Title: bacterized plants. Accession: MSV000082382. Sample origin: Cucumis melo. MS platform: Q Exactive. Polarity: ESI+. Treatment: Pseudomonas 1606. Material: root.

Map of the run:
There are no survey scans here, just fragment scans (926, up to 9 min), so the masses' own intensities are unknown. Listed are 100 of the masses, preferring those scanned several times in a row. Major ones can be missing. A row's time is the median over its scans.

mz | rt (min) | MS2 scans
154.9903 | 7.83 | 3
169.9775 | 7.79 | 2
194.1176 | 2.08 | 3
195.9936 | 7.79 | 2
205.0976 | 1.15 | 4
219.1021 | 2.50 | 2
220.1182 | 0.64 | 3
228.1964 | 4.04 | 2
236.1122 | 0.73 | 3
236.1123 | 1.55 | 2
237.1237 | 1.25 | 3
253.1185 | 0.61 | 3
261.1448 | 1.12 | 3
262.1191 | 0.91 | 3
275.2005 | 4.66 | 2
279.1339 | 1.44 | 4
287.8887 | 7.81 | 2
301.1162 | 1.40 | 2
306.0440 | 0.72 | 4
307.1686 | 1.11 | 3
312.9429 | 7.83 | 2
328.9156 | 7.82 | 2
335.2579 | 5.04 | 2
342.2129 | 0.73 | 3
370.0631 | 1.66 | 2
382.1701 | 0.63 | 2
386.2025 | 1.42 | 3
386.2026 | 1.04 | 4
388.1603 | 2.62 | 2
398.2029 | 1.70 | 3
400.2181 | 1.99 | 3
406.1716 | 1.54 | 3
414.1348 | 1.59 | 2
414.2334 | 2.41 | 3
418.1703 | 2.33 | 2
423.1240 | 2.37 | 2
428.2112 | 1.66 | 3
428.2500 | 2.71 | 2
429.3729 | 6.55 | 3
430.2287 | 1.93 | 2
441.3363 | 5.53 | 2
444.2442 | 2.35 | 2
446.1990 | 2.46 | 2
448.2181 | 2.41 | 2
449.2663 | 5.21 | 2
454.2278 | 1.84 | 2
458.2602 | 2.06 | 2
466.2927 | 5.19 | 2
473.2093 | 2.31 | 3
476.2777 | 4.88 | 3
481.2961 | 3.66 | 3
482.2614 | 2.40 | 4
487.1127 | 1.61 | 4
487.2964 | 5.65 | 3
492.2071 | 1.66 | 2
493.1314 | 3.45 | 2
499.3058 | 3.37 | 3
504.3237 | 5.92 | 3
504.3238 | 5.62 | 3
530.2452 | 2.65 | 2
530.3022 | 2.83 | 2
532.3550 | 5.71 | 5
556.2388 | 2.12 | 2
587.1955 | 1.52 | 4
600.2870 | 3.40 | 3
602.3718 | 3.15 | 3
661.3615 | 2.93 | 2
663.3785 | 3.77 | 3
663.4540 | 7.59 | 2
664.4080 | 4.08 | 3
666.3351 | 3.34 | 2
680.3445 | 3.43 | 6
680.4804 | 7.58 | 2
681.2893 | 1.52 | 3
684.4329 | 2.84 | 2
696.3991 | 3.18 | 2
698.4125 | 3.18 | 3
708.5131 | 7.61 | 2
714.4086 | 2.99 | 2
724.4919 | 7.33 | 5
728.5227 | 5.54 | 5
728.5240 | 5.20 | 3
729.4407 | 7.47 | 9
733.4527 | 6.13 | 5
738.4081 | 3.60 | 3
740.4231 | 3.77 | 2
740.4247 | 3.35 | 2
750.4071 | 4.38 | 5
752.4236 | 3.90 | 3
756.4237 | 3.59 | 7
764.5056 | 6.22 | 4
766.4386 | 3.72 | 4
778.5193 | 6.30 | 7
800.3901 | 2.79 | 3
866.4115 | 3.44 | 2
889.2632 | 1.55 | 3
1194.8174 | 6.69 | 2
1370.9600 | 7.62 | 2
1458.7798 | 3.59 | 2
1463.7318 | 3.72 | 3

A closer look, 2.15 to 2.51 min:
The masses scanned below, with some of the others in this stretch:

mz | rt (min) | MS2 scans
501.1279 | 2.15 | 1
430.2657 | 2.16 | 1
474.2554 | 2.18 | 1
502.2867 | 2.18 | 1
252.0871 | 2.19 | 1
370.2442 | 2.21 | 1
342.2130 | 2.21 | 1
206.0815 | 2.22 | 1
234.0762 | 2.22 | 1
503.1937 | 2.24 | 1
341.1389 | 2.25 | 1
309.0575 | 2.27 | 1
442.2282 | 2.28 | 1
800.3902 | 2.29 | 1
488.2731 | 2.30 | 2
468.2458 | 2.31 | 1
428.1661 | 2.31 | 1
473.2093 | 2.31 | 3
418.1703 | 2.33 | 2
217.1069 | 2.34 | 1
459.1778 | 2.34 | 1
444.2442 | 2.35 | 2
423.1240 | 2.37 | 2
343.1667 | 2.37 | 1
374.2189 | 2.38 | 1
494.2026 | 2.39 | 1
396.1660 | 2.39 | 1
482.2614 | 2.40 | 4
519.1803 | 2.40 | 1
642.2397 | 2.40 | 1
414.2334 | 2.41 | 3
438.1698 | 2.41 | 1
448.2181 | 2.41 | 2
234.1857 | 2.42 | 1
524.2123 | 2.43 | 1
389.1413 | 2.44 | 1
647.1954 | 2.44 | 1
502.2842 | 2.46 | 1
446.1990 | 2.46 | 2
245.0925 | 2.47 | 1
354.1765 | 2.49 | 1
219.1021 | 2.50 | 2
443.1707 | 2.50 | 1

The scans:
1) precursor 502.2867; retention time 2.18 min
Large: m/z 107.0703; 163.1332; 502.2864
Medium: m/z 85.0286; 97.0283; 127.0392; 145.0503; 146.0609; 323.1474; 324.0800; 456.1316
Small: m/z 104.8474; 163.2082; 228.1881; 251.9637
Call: Ion formula probably C21H44NO12+.
Annotated peaks: 85.0286 = C4H5O2+ | 97.0283 = C5H5O2+ | 107.0703 = C4H11O3+ | 127.0392 = C6H7O3+ | 145.0503 = C6H9O4+ | 163.1332 = C8H19O3+ | 502.2864 = C21H44NO12+ (precursor)

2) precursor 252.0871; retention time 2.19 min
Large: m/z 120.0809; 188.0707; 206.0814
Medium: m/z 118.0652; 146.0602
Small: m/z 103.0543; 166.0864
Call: Likely n-carboxyacetyl-d-phenylalanine, O=C(O)CC(=O)NC(Cc1ccccc1)C(=O)O (C12H13NO5, [M+H]+). Class: Carboxylic acids and derivatives.
Possible structures for C12H13NO5 [M+H]+ (probability): n-carboxyacetyl-d-phenylalanine, O=C(O)CC(=O)NC(Cc1ccccc1)C(=O)O: 0.75 | none of these: 0.25
Annotated peaks: 118.0652 = C8H8N+ | 120.0809 = C8H10N+ phenylalanine immonium | 146.0602 = C9H8NO+ | 188.0707 = C11H10NO2+ | 206.0814 = C11H12NO3+

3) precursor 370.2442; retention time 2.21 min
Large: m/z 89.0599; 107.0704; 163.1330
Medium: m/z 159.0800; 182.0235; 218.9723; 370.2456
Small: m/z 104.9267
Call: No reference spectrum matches. Ranked ion formulas (unconfirmed): C16H36NO8+ 0.71. Top candidate: [M+NH4]+ of C16H32O8. Assuming C16H36NO8+: fragment formulas: 163.1330 C8H19O3+, 159.0800 C11H11O+, 107.0704 C4H11O3+, 89.0599 C4H9O2+.

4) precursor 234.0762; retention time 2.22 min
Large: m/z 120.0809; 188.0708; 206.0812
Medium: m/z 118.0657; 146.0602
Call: Elutes with scan 2, and together they fit one molecule, C12H13NO5, as [M+H]+ there and [M+H-H2O]+ here. [M+H-H2O]+ of C12H13NO5; best candidate, uncertain: n-carboxyacetyl-d-phenylalanine, O=C(O)CC(=O)NC(Cc1ccccc1)C(=O)O. Class: Carboxylic acids and derivatives.
Possible structures for C12H13NO5 [M+H-H2O]+ (probability): n-carboxyacetyl-d-phenylalanine, O=C(O)CC(=O)NC(Cc1ccccc1)C(=O)O: 0.53 | none of these: 0.47
Annotated peaks: 118.0657 = C8H8N+ | 120.0809 = C8H10N+ | 146.0602 = C9H8NO+ | 188.0708 = C11H10NO2+ | 206.0812 = C11H12NO3+

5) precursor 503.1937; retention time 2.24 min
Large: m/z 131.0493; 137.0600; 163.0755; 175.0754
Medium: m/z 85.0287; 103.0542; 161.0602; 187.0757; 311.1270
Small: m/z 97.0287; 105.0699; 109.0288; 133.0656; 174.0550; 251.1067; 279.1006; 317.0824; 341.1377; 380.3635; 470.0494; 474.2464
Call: Composition C26H31O10+; not identified further.
Annotated peaks: 85.0287 = C4H5O2+ | 103.0542 = C8H7+ | 105.0699 = C8H9+ | 131.0493 = C9H7O+ | 137.0600 = C8H9O2+ | 161.0602 = C10H9O2+ | 163.0755 = C10H11O2+ | 175.0754 = C11H11O2+ | 187.0757 = C12H11O2+ | 311.1270 = C19H19O4+

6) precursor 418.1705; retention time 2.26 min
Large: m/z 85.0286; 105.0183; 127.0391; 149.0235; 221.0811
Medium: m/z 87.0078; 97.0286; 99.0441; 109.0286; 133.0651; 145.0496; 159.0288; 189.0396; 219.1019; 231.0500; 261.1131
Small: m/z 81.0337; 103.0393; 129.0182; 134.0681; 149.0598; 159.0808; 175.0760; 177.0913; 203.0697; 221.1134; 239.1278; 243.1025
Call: Ion C18H28NO10+, likely [M+NH4]+ of C18H24O10; structure open.
Annotated peaks: 81.0337 = C5H5O+ | 85.0286 = C4H5O2+ | 87.0078 = C3H3O3+ | 97.0286 = C5H5O2+ | 99.0441 = C5H7O2+ | 105.0183 = C3H5O4+ | 109.0286 = C6H5O2+ | 127.0391 = C6H7O3+ | 133.0651 = C9H9O+ | 145.0496 = C6H9O4+ | 149.0235 = C8H5O3+ | 159.0288 = C6H7O5+ | 189.0396 = C7H9O6+ | 219.1019 = C13H15O3+ | 221.0811 = C12H13O4+ | 231.0500 = C9H11O7+ | 243.1025 = C15H15O3+ | 261.1131 = C15H17O4+

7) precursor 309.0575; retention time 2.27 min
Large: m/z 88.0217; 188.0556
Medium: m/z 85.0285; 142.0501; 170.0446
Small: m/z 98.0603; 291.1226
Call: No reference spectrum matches. Ranked ion formulas (unconfirmed): C10H17N2O5S2+ 0.25. Low-mass fragments fit 142.0501 C6H8NO3+, 85.0285 C4H5O2+.

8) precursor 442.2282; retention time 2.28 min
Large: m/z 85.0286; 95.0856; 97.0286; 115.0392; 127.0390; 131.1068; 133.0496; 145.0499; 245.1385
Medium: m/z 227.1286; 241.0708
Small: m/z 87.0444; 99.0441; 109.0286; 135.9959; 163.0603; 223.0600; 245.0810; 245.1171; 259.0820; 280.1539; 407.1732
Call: Ion C18H36NO11+, likely [M+NH4]+ of C18H32O11; structure open. Class: Fatty Acyls.
Annotated peaks: 85.0286 = C4H5O2+ | 95.0856 = C7H11+ | 97.0286 = C5H5O2+ | 115.0392 = C5H7O3+ | 127.0390 = C6H7O3+ | 131.1068 = C7H15O2+ | 133.0496 = C5H9O4+ | 145.0499 = C6H9O4+ | 223.0600 = C11H11O5+ | 227.1286 = C12H19O4+ | 241.0708 = C11H13O6+ | 245.1385 = C12H21O5+

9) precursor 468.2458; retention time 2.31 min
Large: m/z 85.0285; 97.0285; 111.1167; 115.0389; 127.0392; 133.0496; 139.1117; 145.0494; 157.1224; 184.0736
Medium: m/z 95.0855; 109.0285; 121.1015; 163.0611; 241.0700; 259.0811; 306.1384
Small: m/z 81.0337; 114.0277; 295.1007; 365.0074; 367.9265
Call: Ion C20H38NO11+, likely [M+NH4]+ of C20H34O11; structure open.
Annotated peaks: 85.0285 = C4H5O2+ | 95.0855 = C7H11+ | 97.0285 = C5H5O2+ | 109.0285 = C6H5O2+ | 111.1167 = C8H15+ | 115.0389 = C5H7O3+ | 121.1015 = C9H13+ | 127.0392 = C6H7O3+ | 133.0496 = C5H9O4+ | 139.1117 = C9H15O+ | 145.0494 = C6H9O4+ | 157.1224 = C9H17O2+ | 163.0611 = C6H11O5+ | 241.0700 = C11H13O6+

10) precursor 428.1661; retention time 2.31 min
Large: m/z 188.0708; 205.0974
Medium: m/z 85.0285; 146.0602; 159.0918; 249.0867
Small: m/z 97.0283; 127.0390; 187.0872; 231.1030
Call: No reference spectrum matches. Ranked ion formulas (unconfirmed): C18H26N3O9+ 0.16. Low-mass fragments fit 159.0918 C10H11N2+, 85.0285 C4H5O2+.

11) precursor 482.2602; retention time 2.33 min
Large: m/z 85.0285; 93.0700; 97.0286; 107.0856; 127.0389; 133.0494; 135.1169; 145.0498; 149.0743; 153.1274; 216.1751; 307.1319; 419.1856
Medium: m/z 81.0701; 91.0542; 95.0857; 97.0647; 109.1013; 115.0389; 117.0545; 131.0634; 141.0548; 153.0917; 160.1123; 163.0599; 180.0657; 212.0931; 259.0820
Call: Composition C21H40NO11+; not identified further.
Annotated peaks: 81.0701 = C6H9+ | 85.0285 = C4H5O2+ | 91.0542 = C7H7+ | 93.0700 = C7H9+ | 95.0857 = C7H11+ | 97.0286 = C5H5O2+ | 97.0647 = C6H9O+ | 107.0856 = C8H11+ | 109.1013 = C8H13+ | 115.0389 = C5H7O3+ | 117.0545 = C5H9O3+ | 127.0389 = C6H7O3+ | 133.0494 = C5H9O4+ | 135.1169 = C10H15+ | 141.0548 = C7H9O3+ | 145.0498 = C6H9O4+ | 153.0917 = C9H13O2+ | 153.1274 = C10H17O+ | 160.1123 = C11H14N+ | 163.0599 = C6H11O5+ | 180.0657 = C9H10NO3+ | 212.0931 = C10H14NO4+ | 216.1751 = C15H22N+ | 259.0820 = C11H15O7+

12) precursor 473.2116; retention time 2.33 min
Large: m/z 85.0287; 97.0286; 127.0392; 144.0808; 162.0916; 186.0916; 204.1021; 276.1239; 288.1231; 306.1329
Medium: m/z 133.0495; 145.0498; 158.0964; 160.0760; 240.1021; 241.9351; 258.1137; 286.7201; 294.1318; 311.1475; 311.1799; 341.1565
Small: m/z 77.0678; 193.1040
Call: Ion C21H33N2O10+, likely [M+NH4]+ of C21H29NO10; structure open.
Annotated peaks: 85.0287 = C4H5O2+ | 97.0286 = C5H5O2+ | 127.0392 = C6H7O3+ | 133.0495 = C5H9O4+ | 144.0808 = C10H10N+ | 145.0498 = C6H9O4+ | 158.0964 = C11H12N+ | 160.0760 = C10H10NO+ | 162.0916 = C10H12NO+ | 186.0916 = C12H12NO+ | 204.1021 = C12H14NO2+ | 240.1021 = C15H14NO2+ | 258.1137 = C15H16NO3+ | 276.1239 = C15H18NO4+ | 306.1329 = C16H20NO5+ | 311.1799 = C12H27N2O7+ | 341.1565 = C12H25N2O9+

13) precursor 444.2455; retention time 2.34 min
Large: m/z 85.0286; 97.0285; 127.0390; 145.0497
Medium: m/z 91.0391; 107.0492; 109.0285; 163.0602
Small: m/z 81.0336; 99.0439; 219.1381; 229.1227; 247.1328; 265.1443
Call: Ion C18H38NO11+, likely [M+NH4]+ of C18H34O11; structure open. Class: Fatty Acyls.
Possible structures for C18H34O11 [M+NH4]+ (probability): CCCCCCOC1OC(CO)C(OC2OC(CO)C(O)C(O)C2O)C(O)C1O: 0.25 | CCCCCCOC1OC(COC2OC(CO)C(O)C(O)C2O)C(O)C(O)C1O: 0.04 | none of these: 0.71
Annotated peaks: 85.0286 = C4H5O2+ | 91.0391 = C3H7O3+ | 97.0285 = C5H5O2+ | 99.0439 = C5H7O2+ | 107.0492 = C7H7O+ | 109.0285 = C6H5O2+ | 127.0390 = C6H7O3+ | 145.0497 = C6H9O4+ | 163.0602 = C6H11O5+ | 265.1443 = C15H21O4+

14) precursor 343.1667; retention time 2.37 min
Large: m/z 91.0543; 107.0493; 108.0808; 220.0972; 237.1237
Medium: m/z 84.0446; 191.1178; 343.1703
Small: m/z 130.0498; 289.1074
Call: Ion C19H23N2O4+, likely [M+H]+ of C19H22N2O4; structure open. Class: Carboxylic acids and derivatives.
Possible structures for C19H22N2O4 [M+H]+ (probability): O=C(CCC(NCc1ccccc1O)C(=O)O)NCc1ccccc1 (in silico): 0.13 | none of these: 0.87
Annotated peaks: 84.0446 = C4H6NO+ | 91.0543 = C7H7+ | 107.0493 = C7H7O+ | 108.0808 = C7H10N+ | 191.1178 = C11H15N2O+ | 220.0972 = C12H14NO3+ | 237.1237 = C12H17N2O3+

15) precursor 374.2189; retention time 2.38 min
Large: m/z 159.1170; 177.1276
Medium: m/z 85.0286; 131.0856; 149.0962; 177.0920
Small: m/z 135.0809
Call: Ion formula probably C18H32NO7+.
Annotated peaks: 85.0286 = C4H5O2+ | 131.0856 = C10H11+ | 149.0962 = C10H13O+ | 159.1170 = C12H15+ | 177.0920 = C11H13O2+ | 177.1276 = C12H17O+

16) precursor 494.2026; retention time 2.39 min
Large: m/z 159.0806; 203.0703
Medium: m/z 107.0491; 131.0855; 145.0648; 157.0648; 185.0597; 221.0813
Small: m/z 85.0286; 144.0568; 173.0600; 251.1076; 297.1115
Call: Ion formula probably C24H32NO10+. Another ion of the same compound would help confirm this.
Annotated peaks: 85.0286 = C4H5O2+ | 107.0491 = C7H7O+ | 131.0855 = C10H11+ | 145.0648 = C10H9O+ | 157.0648 = C11H9O+ | 159.0806 = C11H11O+ | 185.0597 = C12H9O2+ | 203.0703 = C12H11O3+ | 221.0813 = C12H13O4+ | 251.1076 = C17H15O2+

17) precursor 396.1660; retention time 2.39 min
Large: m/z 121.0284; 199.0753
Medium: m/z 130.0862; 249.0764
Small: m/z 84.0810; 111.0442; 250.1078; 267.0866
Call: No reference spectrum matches. Ranked ion formulas (unconfirmed): C19H26NO8+ 0.75. Assuming C19H26NO8+: peaks explained: 249.0764 C13H13O5+, 199.0753 C13H11O2+, 121.0284 C7H5O2+, 111.0442 C6H7O2+.

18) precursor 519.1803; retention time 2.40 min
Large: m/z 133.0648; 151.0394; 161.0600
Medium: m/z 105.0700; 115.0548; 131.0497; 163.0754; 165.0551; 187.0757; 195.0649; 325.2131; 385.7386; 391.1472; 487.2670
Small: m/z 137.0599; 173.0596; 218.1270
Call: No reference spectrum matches. Ranked ion formulas (unconfirmed): C19H32N2NaO13+ 0.30. Low-mass fragments fit 115.0548 C9H7+, 105.0700 C8H9+.

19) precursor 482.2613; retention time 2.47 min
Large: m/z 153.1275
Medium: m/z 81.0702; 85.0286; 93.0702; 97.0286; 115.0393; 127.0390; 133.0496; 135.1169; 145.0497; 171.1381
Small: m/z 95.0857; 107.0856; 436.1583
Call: Ion C21H40NO11+, likely [M+NH4]+ of C21H36O11; structure open.
Possible structures for C21H36O11 [M+NH4]+ (probability): C=CC1(C)CCC(C(C)(C)OC2OC(COC3OCC(O)(CO)C3O)C(O)C(O)C2O)O1: 0.13 | CC1(C)C2CCC(O)(COC3OC(COC4OCC(O)(CO)C4O)C(O)C(O)C3O)C1C2: 0.04 | CC1(C)OC2(C)CCC1CC2OC1OC(COC2OCC(O)(CO)C2O)C(O)C(O)C1O: 0.04 | Linalool oxide D 3-[apiosyl-(1->6)-glucoside], C=CC1(C)CCC(OC2OC(COC3OCC(O)(CO)C3O)C(O)C(O)C2O)C(C)(C)O1: 0.04 | none of these: 0.75
Annotated peaks: 81.0702 = C6H9+ | 85.0286 = C4H5O2+ | 93.0702 = C7H9+ | 97.0286 = C5H5O2+ | 115.0393 = C5H7O3+ | 127.0390 = C6H7O3+ | 133.0496 = C5H9O4+ | 135.1169 = C10H15+ | 145.0497 = C6H9O4+ | 153.1275 = C10H17O+ | 171.1381 = C10H19O2+

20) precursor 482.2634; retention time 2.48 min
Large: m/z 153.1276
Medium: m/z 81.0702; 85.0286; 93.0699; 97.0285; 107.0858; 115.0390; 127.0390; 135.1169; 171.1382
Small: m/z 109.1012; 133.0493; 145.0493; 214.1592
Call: Ion C21H40NO11+, likely [M+NH4]+ of C21H36O11; structure open.
Possible structures for C21H36O11 [M+NH4]+ (probability): C=CC1(C)CCC(C(C)(C)OC2OC(COC3OCC(O)(CO)C3O)C(O)C(O)C2O)O1: 0.13 | CC1(C)C2CCC(O)(COC3OC(COC4OCC(O)(CO)C4O)C(O)C(O)C3O)C1C2: 0.04 | CC1(C)OC2(C)CCC1CC2OC1OC(COC2OCC(O)(CO)C2O)C(O)C(O)C1O: 0.04 | Linalool oxide D 3-[apiosyl-(1->6)-glucoside], C=CC1(C)CCC(OC2OC(COC3OCC(O)(CO)C3O)C(O)C(O)C2O)C(C)(C)O1: 0.04 | none of these: 0.75
Annotated peaks: 81.0702 = C6H9+ | 85.0286 = C4H5O2+ | 93.0699 = C7H9+ | 97.0285 = C5H5O2+ | 107.0858 = C8H11+ | 115.0390 = C5H7O3+ | 127.0390 = C6H7O3+ | 135.1169 = C10H15+ | 145.0493 = C6H9O4+ | 153.1276 = C10H17O+ | 171.1382 = C10H19O2+ | 214.1592 = C15H20N+

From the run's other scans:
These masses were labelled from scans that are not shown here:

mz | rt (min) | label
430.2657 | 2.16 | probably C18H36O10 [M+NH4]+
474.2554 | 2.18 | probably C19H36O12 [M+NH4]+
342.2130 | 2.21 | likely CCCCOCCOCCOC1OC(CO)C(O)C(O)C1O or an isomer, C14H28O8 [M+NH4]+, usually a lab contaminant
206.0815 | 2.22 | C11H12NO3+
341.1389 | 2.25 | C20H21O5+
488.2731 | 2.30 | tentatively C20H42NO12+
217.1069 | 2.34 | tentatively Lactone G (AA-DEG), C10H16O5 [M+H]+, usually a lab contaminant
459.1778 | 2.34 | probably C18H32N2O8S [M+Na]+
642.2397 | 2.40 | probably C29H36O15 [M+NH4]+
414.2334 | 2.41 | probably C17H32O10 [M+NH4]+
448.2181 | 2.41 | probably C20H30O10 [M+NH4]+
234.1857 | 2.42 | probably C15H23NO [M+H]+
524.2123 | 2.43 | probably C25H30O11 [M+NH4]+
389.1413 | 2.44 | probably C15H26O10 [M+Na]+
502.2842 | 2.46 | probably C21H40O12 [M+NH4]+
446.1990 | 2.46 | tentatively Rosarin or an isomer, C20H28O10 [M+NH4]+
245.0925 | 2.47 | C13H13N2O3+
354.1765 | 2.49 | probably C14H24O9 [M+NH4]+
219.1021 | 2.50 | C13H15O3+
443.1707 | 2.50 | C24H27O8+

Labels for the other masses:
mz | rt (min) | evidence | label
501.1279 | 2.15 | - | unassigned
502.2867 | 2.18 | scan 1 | tentatively C21H44NO12+
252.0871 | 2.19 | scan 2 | likely n-carboxyacetyl-d-phenylalanine, C12H13NO5 [M+H]+
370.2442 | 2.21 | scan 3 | unassigned
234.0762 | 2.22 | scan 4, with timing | probably [M+H-H2O]+ of the molecule that gives 252.0871 (likely n-carboxyacetyl-d-phenylalanine)
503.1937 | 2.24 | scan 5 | C26H31O10+
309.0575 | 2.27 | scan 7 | unassigned
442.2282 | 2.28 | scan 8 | probably C18H32O11 [M+NH4]+
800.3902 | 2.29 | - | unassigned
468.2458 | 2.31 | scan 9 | probably C20H34O11 [M+NH4]+
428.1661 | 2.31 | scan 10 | unassigned
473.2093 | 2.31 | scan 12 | probably C21H29NO10 [M+NH4]+
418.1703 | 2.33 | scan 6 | probably C18H24O10 [M+NH4]+
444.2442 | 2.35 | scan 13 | probably C18H34O11 [M+NH4]+
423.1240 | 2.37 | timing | probably [M+Na]+ of the molecule that gives 418.1703 (C18H24O10)
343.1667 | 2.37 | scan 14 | probably C19H22N2O4 [M+H]+
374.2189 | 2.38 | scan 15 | tentatively C18H32NO7+
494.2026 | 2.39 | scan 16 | tentatively C24H32NO10+
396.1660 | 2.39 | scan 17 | unassigned
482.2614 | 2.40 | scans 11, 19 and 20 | probably C21H36O11 [M+NH4]+
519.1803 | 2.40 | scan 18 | unassigned
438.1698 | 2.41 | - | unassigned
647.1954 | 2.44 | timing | probably [M+Na]+ of the molecule that gives 642.2397 (C29H36O15)

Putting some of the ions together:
- At 2.19 min, 2 masses probably come from one molecule, likely n-carboxyacetyl-d-phenylalanine (C12H13NO5): 252.0871 [M+H]+ and 234.0762 [M+H-H2O]+.
- At 2.33 min, 2 masses probably come from one molecule, C18H24O10: 418.1703 [M+NH4]+ and 423.1240 [M+Na]+.
- At 2.40 min, 2 masses probably come from one molecule, C29H36O15: 642.2397 [M+NH4]+ and 647.1954 [M+Na]+.